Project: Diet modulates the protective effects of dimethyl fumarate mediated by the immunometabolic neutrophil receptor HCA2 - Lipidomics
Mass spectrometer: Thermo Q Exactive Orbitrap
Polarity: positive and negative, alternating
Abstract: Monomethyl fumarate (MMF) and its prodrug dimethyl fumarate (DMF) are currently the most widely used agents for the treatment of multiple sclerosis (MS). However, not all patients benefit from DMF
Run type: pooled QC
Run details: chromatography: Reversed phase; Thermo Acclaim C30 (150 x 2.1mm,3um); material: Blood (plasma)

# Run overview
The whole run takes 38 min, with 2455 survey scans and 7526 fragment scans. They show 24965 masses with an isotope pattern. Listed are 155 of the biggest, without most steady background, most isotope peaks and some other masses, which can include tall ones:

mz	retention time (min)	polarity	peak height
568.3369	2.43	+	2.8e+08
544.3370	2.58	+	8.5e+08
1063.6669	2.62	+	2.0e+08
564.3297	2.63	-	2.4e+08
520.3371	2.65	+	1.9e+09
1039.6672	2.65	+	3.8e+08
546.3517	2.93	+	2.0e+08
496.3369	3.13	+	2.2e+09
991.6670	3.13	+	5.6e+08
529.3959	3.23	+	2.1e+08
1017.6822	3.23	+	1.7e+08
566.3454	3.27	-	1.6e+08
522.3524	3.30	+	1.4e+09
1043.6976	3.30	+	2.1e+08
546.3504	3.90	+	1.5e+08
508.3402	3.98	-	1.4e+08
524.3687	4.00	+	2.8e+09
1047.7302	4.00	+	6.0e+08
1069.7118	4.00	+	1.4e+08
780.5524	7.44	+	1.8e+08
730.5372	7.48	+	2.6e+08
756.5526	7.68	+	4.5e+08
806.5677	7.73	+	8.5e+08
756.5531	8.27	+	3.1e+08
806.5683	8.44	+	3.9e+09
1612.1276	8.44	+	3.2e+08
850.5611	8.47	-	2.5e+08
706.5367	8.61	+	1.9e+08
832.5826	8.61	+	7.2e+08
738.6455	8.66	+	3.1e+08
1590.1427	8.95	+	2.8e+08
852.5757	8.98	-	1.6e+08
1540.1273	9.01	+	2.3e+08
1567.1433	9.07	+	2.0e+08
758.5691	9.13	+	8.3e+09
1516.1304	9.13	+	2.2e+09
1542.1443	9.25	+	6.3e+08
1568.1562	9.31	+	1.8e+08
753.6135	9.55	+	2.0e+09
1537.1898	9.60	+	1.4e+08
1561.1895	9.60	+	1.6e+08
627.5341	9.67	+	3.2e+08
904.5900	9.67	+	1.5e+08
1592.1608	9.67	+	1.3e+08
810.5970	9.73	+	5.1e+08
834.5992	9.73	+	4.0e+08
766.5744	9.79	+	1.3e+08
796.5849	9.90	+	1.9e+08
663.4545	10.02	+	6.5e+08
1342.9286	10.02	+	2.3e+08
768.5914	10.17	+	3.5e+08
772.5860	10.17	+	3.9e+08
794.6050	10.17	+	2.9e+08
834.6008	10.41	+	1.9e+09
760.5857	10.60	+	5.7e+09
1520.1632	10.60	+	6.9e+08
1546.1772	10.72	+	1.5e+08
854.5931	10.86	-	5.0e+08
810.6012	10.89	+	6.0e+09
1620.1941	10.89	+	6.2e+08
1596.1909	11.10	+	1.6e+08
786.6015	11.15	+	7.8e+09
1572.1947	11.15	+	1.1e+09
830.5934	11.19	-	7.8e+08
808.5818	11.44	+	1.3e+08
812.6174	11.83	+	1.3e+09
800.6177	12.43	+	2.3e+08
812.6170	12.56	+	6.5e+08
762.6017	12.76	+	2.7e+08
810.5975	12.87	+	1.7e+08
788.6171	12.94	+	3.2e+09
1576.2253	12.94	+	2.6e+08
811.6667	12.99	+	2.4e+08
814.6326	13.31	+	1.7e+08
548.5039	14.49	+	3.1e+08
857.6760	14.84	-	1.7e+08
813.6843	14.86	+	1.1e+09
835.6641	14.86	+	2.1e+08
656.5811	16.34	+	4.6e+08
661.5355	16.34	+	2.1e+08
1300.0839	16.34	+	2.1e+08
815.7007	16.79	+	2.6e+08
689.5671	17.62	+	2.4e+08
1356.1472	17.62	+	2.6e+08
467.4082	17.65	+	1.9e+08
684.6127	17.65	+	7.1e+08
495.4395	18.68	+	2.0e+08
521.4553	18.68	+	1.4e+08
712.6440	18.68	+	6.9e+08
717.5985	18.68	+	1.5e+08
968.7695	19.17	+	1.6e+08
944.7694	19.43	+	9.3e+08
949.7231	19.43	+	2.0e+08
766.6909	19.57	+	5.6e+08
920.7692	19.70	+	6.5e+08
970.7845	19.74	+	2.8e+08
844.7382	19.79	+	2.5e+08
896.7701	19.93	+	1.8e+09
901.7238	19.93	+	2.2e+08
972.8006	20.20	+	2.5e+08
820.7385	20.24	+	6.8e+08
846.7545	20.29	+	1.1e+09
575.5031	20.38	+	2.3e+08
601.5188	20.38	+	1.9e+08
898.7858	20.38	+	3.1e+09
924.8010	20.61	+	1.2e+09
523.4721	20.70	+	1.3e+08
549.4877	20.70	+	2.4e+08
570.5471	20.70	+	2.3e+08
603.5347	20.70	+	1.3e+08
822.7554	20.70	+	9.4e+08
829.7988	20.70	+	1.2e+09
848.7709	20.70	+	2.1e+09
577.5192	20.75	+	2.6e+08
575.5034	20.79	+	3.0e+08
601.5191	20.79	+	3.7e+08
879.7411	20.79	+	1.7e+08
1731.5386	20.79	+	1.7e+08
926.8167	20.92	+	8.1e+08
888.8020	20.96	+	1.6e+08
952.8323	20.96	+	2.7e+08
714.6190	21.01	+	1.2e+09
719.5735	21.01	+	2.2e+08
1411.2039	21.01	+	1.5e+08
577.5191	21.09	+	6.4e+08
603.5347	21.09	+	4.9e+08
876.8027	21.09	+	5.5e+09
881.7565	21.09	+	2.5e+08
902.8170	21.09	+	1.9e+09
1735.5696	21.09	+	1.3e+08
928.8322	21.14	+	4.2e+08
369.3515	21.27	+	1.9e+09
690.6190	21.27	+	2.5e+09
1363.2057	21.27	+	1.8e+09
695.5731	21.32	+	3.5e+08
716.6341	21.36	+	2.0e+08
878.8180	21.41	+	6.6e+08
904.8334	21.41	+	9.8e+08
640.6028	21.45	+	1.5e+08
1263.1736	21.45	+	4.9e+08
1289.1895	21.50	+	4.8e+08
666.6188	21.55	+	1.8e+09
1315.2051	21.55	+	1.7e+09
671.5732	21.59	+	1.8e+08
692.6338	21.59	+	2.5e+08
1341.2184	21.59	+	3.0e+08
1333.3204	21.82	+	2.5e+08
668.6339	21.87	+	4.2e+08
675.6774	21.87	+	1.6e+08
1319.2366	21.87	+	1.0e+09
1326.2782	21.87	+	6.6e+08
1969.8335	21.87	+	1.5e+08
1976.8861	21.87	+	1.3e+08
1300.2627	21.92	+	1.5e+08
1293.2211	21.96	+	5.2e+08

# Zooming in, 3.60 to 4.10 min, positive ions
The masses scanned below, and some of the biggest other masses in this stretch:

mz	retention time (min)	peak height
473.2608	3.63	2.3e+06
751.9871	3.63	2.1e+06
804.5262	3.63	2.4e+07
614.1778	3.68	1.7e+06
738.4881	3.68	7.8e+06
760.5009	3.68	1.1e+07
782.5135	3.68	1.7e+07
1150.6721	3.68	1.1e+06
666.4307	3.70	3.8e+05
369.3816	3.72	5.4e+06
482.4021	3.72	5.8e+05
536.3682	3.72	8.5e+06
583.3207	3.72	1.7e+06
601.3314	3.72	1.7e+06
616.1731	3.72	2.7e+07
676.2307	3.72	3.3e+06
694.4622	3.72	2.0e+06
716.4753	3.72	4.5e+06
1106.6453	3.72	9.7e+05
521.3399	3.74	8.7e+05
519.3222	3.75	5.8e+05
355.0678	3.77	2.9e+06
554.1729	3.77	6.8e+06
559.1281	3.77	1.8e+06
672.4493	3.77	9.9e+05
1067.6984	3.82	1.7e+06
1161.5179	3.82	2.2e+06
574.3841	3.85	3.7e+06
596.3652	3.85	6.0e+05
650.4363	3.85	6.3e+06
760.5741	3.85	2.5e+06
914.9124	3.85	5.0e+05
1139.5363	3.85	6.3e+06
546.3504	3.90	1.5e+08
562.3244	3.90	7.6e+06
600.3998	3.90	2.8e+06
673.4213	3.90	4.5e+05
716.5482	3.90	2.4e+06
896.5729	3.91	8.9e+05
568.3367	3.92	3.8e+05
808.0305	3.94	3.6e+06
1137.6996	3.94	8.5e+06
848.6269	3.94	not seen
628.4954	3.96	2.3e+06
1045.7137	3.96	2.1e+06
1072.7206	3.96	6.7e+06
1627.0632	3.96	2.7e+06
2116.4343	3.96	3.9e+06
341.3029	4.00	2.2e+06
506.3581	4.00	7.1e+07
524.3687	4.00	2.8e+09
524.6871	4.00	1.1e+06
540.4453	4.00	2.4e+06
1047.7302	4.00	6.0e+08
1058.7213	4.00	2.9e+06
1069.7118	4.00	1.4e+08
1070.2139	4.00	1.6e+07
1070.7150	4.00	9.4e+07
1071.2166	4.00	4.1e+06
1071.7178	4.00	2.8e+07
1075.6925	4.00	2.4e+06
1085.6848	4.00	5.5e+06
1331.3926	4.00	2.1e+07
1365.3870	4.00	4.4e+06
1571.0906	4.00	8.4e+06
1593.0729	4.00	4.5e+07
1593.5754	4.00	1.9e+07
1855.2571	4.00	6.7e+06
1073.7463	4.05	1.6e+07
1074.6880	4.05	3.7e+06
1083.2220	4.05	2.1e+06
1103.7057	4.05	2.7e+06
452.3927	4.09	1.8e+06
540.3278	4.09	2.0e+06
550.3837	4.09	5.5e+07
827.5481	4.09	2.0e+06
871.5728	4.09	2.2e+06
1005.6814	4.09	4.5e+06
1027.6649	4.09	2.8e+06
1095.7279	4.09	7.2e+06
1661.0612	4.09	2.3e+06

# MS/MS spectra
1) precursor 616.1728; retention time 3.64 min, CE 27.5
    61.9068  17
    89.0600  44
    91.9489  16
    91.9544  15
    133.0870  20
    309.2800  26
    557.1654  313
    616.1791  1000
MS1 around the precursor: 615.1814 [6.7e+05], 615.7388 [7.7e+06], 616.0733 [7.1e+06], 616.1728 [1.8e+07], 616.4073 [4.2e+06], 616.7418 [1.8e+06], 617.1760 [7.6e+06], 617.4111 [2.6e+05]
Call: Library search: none. No confident formula. Fragments with one fitting formula: 133.0870 C6H13O3+, 89.0600 C4H9O2+. The spectrum may be mixed.

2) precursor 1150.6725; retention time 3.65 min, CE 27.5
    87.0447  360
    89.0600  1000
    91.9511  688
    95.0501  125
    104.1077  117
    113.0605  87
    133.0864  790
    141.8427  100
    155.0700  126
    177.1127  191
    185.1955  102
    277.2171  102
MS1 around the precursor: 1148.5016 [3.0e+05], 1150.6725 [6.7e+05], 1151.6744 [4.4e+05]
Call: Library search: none. No confident formula. Fragments with one fitting formula: 113.0605 C6H9O2+, 104.1077 C5H14NO+, 95.0501 C6H7O+, 89.0600 C4H9O2+, 87.0447 C4H7O2+.

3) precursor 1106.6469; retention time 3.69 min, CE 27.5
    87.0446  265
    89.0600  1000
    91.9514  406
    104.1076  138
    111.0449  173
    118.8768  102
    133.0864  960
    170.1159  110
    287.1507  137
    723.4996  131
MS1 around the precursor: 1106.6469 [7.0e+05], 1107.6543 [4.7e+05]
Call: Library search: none. No confident formula. Fragments with one fitting formula: 111.0449 C6H7O2+, 104.1076 C5H14NO+, 89.0600 C4H9O2+, 87.0446 C4H7O2+.

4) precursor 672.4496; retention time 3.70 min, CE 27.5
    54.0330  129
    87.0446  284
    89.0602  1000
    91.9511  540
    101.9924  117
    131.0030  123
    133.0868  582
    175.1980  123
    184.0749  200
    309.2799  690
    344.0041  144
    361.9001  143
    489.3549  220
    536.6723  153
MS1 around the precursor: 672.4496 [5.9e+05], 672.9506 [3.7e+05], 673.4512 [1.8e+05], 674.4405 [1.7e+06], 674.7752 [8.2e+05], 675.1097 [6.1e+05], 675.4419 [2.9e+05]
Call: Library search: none. No confident formula. Fragments with one fitting formula: 133.0868 C6H13O3+, 89.0602 C4H9O2+, 87.0446 C4H7O2+, 54.0330 C3H4N+.

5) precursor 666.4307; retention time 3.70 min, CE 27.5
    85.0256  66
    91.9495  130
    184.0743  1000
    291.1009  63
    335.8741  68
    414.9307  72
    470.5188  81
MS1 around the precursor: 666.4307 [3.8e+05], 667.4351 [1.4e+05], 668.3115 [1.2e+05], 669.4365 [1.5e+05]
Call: Best ion formula, uncertain: C33H65NO10P+. A better scan would help confirm this.
Assigned peaks:
  m/z 184.0743 C5H15NO4P+

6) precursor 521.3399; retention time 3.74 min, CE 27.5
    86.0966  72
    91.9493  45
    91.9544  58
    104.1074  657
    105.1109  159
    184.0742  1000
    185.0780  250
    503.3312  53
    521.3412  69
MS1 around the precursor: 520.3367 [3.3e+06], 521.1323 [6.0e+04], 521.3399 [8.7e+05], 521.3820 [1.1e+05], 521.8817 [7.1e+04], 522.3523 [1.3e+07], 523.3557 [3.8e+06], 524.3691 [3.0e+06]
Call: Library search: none. No confident formula. Fragments with one fitting formula: 104.1074 C5H14NO+, 86.0966 C5H12N+.

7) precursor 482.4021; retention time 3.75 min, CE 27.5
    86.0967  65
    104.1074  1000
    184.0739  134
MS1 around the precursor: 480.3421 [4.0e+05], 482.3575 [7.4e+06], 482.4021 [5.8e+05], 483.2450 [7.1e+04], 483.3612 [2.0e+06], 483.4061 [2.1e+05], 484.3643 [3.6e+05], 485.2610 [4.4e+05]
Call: Best ion formula, uncertain: C25H56NO7+. The spectrum may be mixed.

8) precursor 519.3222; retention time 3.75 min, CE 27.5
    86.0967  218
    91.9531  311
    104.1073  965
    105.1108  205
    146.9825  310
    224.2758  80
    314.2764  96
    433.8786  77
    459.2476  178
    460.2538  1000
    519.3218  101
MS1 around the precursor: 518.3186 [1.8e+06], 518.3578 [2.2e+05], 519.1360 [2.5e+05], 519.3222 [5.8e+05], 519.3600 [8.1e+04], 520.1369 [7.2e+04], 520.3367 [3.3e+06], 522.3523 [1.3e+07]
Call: Composition C24H50NNaO7P+; not identified further. The selected precursor is its M+1 isotope peak.

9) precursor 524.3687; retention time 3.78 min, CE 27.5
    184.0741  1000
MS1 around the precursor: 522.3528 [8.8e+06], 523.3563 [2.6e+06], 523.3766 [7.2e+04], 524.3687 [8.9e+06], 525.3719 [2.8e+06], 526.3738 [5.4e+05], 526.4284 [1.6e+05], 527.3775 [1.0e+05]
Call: Level 3: LPC 18:0 | C26H54NO7P | [M+H]+.
Assigned peaks:
  m/z 184.0741 C5H15NO4P+

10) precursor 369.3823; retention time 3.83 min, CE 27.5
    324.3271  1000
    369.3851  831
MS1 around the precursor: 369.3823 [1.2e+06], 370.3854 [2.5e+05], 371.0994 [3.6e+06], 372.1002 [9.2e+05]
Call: Best ion formula, uncertain: C23H49N2O+.
Possible structures for C23H48N2O [M+H]+ (probability):
  Stearamidopropyl dimethylamine, CCCCCCCCCCCCCCCCCC(=O)NCCCN(C)C (14%)
  N-[3-(dimethylamino)propyl]-16-methylheptadecanamide, CC(C)CCCCCCCCCCCCCCC(=O)NCCCN(C)C (7%)
  something else (79%)
Assigned peaks:
  m/z 324.3271 C21H42NO+ (C2H7N lost)
  m/z 369.3851 precursor

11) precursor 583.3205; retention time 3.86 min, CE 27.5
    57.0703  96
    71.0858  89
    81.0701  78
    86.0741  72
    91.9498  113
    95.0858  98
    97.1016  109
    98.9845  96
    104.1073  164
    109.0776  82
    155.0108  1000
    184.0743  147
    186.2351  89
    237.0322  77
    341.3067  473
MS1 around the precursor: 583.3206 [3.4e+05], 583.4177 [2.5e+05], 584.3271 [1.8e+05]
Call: Best ion formula, uncertain: C27H52O11P+.
Assigned peaks:
  m/z 57.0703 C4H9+
  m/z 71.0858 C5H11+
  m/z 81.0701 C6H9+
  m/z 95.0858 C7H11+
  m/z 97.1016 C7H13+
  m/z 98.9845 H4O4P+
  m/z 155.0108 C3H8O5P+
  m/z 237.0322 C11H10O4P+
  m/z 341.3067 C21H41O3+

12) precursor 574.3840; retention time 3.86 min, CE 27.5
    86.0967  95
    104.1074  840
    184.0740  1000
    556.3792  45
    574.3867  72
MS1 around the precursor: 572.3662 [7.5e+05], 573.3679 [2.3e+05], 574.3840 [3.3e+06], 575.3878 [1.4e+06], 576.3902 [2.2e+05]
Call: Fragments are those of a lysophosphatidylcholine. Mass fits LPC 22:3, C30H56NO7P, as [M+H]+.
Assigned peaks:
  m/z 86.0967 C5H12N+
  m/z 104.1074 C5H14NO+
  m/z 184.0740 C5H15NO4P+
  m/z 556.3792 C30H55NO6P+ (H2O lost)
  m/z 574.3867 precursor

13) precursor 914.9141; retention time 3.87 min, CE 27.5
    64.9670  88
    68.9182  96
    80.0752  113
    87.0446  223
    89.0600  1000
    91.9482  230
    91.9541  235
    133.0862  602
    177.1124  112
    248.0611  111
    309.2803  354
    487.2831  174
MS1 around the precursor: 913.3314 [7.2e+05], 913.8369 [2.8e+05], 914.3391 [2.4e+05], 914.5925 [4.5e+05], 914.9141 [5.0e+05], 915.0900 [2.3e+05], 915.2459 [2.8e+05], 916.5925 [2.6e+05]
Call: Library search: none. No confident formula. Fragments with one fitting formula: 89.0600 C4H9O2+, 87.0446 C4H7O2+. The spectrum may be mixed.

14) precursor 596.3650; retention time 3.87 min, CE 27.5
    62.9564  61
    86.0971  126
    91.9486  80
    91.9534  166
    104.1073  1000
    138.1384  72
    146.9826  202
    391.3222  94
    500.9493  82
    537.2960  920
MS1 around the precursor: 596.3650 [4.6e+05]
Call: Elutes with scan 12, and the two masses fit one molecule, C30H56NO7P, as [M+H]+ there and [M+Na]+ here. Tentatively the lipid LPC 22:3 (C30H56NO7P, [M+Na]+).
Assigned peaks:
  m/z 86.0971 C5H12N+
  m/z 104.1073 C5H14NO+
  m/z 146.9826 C2H5NaO4P+
  m/z 537.2960 C27H47NaO7P+ (C3H9N lost)

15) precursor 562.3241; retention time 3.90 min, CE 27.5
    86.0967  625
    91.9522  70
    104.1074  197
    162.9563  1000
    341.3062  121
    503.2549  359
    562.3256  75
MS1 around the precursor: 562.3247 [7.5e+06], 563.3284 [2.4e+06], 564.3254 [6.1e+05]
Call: Likely the lipid LPC 18:0 (C26H54NO7P, [M+K]+).
Assigned peaks:
  m/z 86.0967 C5H12N+
  m/z 104.1074 C5H14NO+
  m/z 162.9563 C2H5KO4P+
  m/z 341.3062 C21H41O3+
  m/z 503.2549 C23H45KO7P+ (C3H9N lost)
  m/z 562.3256 precursor

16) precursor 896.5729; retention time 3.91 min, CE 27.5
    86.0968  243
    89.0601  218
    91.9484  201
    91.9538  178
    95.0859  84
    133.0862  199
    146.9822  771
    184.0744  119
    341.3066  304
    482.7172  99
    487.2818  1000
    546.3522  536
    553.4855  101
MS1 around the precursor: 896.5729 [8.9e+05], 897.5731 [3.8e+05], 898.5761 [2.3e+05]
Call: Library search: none. No confident formula. Fragments with one fitting formula: 95.0859 C7H11+, 89.0601 C4H9O2+, 86.0968 C5H12N+.

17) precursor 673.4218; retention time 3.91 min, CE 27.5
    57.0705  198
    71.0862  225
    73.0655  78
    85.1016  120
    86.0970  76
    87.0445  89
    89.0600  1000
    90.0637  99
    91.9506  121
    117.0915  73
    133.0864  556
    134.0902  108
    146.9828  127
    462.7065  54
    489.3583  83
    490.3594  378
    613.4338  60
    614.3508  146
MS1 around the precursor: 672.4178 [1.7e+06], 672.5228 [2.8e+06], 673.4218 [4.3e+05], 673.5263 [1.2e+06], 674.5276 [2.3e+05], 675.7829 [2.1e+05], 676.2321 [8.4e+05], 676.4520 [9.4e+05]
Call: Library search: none. No confident formula. Fragments with one fitting formula: 89.0600 C4H9O2+, 87.0445 C4H7O2+, 86.0970 C5H12N+, 85.1016 C6H13+, 73.0655 C4H9O+, 71.0862 C5H11+, 57.0705 C4H9+. The spectrum may be mixed.

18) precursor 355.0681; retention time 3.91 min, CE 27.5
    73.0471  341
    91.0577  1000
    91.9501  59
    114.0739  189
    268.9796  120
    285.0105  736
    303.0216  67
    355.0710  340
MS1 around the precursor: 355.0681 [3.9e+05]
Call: Likely siloxane background ion.

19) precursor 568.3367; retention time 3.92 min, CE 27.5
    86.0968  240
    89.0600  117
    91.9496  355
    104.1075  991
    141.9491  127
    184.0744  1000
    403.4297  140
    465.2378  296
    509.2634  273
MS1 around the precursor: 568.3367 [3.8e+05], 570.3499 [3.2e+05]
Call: Best ion formula, uncertain: C28H52NNaO7P+. A better scan would help confirm this.
Assigned peaks:
  m/z 86.0968 C5H12N+
  m/z 104.1075 C5H14NO+
  m/z 465.2378 C23H39NaO6P+
  m/z 509.2634 C25H43NaO7P+ (C3H9N lost)

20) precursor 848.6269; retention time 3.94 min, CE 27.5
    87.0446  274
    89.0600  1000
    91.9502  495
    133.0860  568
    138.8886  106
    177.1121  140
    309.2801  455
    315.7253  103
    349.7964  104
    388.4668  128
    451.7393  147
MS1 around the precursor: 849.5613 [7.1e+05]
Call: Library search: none. No confident formula. Fragments with one fitting formula: 89.0600 C4H9O2+, 87.0446 C4H7O2+.

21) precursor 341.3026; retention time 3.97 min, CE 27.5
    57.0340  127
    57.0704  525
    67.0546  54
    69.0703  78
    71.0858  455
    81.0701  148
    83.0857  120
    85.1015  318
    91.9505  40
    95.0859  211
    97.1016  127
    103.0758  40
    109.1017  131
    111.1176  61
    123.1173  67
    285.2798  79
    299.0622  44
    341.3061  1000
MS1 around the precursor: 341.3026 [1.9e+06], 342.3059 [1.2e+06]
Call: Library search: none. No confident formula. Fragments with one fitting formula: 123.1173 C9H15+, 111.1176 C8H15+, 109.1017 C8H13+, 97.1016 C7H13+, 95.0859 C7H11+, 85.1015 C6H13+, 83.0857 C6H11+, 81.0701 C6H9+, 71.0858 C5H11+, 69.0703 C5H9+, 67.0546 C5H7+, 57.0704 C4H9+, 57.0340 C3H5O+.

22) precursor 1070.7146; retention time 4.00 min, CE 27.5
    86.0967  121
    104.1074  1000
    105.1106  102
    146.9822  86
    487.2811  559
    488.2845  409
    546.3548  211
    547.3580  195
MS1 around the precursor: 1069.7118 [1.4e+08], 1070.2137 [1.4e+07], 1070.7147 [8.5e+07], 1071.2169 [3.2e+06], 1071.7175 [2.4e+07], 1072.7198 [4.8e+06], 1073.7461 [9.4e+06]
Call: Composition C52H108N2NaO14P2+; not identified further. The selected precursor is its M+1 isotope peak.

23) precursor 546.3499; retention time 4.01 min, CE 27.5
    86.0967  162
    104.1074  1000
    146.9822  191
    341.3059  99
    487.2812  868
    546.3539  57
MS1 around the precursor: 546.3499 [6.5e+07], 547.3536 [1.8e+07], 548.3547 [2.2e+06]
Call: Elutes with scan 15, and the two masses fit one molecule, C26H54NO7P, as [M+K]+ there and [M+Na]+ here. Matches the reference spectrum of LPC 18:0: C26H54NO7P, ion [M+Na]+.
Assigned peaks:
  m/z 86.0967 C5H12N+
  m/z 104.1074 C5H14NO+
  m/z 146.9822 C2H5NaO4P+
  m/z 341.3059 C21H41O3+
  m/z 487.2812 C23H45NaO7P+ (C3H9N lost)
  m/z 546.3539 precursor

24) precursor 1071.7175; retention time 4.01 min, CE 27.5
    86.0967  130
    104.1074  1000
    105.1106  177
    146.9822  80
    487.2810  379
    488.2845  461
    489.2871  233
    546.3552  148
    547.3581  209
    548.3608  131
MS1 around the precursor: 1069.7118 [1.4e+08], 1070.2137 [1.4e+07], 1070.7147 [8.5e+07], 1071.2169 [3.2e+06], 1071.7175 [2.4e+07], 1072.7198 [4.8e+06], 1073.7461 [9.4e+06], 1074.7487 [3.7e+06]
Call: Best ion formula, uncertain: C52H108N2NaO14P2+. The selected precursor is its M+2 isotope peak.

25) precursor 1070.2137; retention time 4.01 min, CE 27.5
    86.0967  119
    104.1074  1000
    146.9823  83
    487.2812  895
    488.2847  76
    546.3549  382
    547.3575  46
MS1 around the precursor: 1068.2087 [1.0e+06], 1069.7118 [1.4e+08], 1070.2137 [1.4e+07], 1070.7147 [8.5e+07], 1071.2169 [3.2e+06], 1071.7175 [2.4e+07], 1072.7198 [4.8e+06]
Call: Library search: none. No confident formula. Fragments with one fitting formula: 104.1074 C5H14NO+, 86.0967 C5H12N+.

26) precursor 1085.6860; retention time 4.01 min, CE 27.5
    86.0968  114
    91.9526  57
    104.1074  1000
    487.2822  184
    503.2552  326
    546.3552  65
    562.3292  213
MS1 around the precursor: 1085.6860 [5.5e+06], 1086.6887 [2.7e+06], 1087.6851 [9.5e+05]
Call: This mass peaks at the same time as that of scan 9, and together they fit one molecule, C26H54NO7P, as [M+H]+ there and [2M+K]+ here. So this ion is probably C52H108KN2O14P2+.
Assigned peaks:
  m/z 86.0968 C5H12N+
  m/z 104.1074 C5H14NO+

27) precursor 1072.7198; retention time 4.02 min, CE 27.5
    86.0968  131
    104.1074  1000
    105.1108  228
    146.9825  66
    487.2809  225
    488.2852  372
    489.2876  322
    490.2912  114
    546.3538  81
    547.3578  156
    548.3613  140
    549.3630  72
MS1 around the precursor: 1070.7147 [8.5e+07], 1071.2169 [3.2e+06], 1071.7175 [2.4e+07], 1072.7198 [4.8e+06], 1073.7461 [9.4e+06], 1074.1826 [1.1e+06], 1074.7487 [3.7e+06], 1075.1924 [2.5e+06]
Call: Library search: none. No confident formula. Fragments with one fitting formula: 104.1074 C5H14NO+, 86.0968 C5H12N+.

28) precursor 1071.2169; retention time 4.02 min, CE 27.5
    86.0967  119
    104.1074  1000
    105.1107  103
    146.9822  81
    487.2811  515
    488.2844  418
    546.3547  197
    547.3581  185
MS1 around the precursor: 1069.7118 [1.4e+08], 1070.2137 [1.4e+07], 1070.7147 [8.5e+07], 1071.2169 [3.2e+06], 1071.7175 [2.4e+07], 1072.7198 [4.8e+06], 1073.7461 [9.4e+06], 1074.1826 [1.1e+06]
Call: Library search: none. No confident formula. Fragments with one fitting formula: 104.1074 C5H14NO+, 86.0967 C5H12N+.

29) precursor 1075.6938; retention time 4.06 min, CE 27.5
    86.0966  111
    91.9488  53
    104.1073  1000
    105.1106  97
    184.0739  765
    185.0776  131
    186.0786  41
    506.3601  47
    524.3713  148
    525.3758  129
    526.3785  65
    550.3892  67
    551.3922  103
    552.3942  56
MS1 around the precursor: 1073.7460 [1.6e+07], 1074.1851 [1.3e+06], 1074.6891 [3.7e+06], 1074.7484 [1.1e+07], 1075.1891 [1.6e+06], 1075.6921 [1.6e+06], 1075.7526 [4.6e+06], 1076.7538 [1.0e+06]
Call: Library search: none. No confident formula. Fragments with one fitting formula: 104.1073 C5H14NO+, 86.0966 C5H12N+. The spectrum may be mixed.

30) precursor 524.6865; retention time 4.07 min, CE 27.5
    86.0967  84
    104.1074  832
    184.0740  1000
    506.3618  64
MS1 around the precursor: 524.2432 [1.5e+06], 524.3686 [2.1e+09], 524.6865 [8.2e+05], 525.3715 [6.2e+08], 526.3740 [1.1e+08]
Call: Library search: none. No confident formula. Fragments with one fitting formula: 104.1074 C5H14NO+, 86.0967 C5H12N+. The spectrum may be mixed.

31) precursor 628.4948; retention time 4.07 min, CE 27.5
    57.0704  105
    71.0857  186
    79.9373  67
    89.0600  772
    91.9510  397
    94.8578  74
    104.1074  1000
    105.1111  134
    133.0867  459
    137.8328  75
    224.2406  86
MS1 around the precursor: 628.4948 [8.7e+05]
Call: Best ion formula, uncertain: C32H70NO10+. A better scan would help confirm this.
Assigned peaks:
  m/z 57.0704 C4H9+
  m/z 71.0857 C5H11+
  m/z 89.0600 C4H9O2+
  m/z 133.0867 C6H13O3+

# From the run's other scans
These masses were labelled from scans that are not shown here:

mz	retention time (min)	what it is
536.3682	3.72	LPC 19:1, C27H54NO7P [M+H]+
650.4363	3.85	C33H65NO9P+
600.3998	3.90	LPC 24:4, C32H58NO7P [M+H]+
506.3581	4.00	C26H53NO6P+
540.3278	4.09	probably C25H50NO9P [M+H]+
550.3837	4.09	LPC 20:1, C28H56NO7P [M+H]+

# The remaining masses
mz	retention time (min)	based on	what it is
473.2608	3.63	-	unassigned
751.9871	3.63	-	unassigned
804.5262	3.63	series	probably an ethoxylated polymer, in a series with steps of C2H4O
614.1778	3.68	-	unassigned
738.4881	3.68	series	probably an ethoxylated polymer, in a series with steps of C2H4O
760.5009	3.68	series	probably an ethoxylated polymer, in a series with steps of C2H4O
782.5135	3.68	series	probably an ethoxylated polymer, in a series with steps of C2H4O
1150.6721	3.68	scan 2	unassigned
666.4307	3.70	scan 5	tentatively C33H65NO10P+
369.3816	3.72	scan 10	tentatively C23H49N2O+
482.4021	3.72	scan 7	tentatively C25H56NO7+ (the spectrum may be mixed)
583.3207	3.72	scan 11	tentatively C27H52O11P+
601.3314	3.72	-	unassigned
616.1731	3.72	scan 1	unassigned
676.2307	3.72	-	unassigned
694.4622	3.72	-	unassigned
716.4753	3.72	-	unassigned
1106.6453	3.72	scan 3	unassigned
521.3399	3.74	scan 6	unassigned
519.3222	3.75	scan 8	perhaps an isotope peak of C24H50NNaO7P+
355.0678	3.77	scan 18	probably a siloxane background ion
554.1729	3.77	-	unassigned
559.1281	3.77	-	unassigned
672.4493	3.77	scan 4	unassigned
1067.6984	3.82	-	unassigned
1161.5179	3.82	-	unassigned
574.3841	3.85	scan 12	LPC 22:3, C30H56NO7P [M+H]+
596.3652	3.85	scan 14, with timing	probably [M+Na]+ of the molecule that gives 574.3841 (LPC 22:3)
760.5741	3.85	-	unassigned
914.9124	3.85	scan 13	unassigned
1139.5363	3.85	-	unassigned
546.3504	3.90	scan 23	putatively LPC 18:0, C26H54NO7P [M+Na]+
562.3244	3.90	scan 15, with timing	probably [M+K]+ of the molecule that gives 546.3504 (putatively LPC 18:0)
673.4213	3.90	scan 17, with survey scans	probably an isotope peak of 672.4180
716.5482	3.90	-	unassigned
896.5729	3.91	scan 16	unassigned
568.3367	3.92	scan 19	tentatively C28H52NNaO7P+
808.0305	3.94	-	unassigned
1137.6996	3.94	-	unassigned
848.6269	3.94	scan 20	unassigned
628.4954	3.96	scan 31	tentatively C32H70NO10+
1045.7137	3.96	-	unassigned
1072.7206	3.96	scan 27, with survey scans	probably an isotope peak of 1069.7118
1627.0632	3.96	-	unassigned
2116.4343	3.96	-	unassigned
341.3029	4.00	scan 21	unassigned
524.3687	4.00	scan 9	LPC 18:0, C26H54NO7P [M+H]+
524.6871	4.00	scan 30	unassigned
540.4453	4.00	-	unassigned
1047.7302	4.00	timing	probably [2M+H]+ of the molecule that gives 524.3687 (LPC 18:0)
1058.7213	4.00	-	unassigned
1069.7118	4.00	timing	probably [2M+Na]+ of the molecule that gives 524.3687 (LPC 18:0)
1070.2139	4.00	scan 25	unassigned
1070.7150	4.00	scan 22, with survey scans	probably an isotope peak of 1069.7118
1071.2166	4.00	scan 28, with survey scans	probably an isotope peak of 1070.2139
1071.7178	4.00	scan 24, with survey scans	probably an isotope peak of 1069.7118
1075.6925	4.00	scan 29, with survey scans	probably an isotope peak of 1074.6880
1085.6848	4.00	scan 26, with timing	probably [2M+K]+ of the molecule that gives 524.3687 (LPC 18:0)
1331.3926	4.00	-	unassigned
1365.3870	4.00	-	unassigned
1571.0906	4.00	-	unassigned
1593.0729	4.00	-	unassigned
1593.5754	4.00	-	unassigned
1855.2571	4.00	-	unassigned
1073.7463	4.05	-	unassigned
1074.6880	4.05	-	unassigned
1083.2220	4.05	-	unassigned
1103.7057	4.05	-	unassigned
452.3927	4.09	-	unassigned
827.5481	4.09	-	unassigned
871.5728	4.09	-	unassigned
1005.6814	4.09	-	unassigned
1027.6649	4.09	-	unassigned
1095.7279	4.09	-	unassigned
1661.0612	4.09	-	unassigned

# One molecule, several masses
- At 3.85 min, 2 masses probably come from one molecule, LPC 22:3 (C30H56NO7P): 574.3841 [M+H]+ and 596.3652 [M+Na]+.
- At 3.90 min, 2 masses probably come from one molecule, putatively LPC 18:0 (C26H54NO7P): 546.3504 [M+Na]+ and 562.3244 [M+K]+.
- At 4.00 min, 4 masses probably come from one molecule, LPC 18:0 (C26H54NO7P): 524.3687 [M+H]+, 1047.7302 [2M+H]+, 1069.7118 [2M+Na]+ and 1085.6848 [2M+K]+.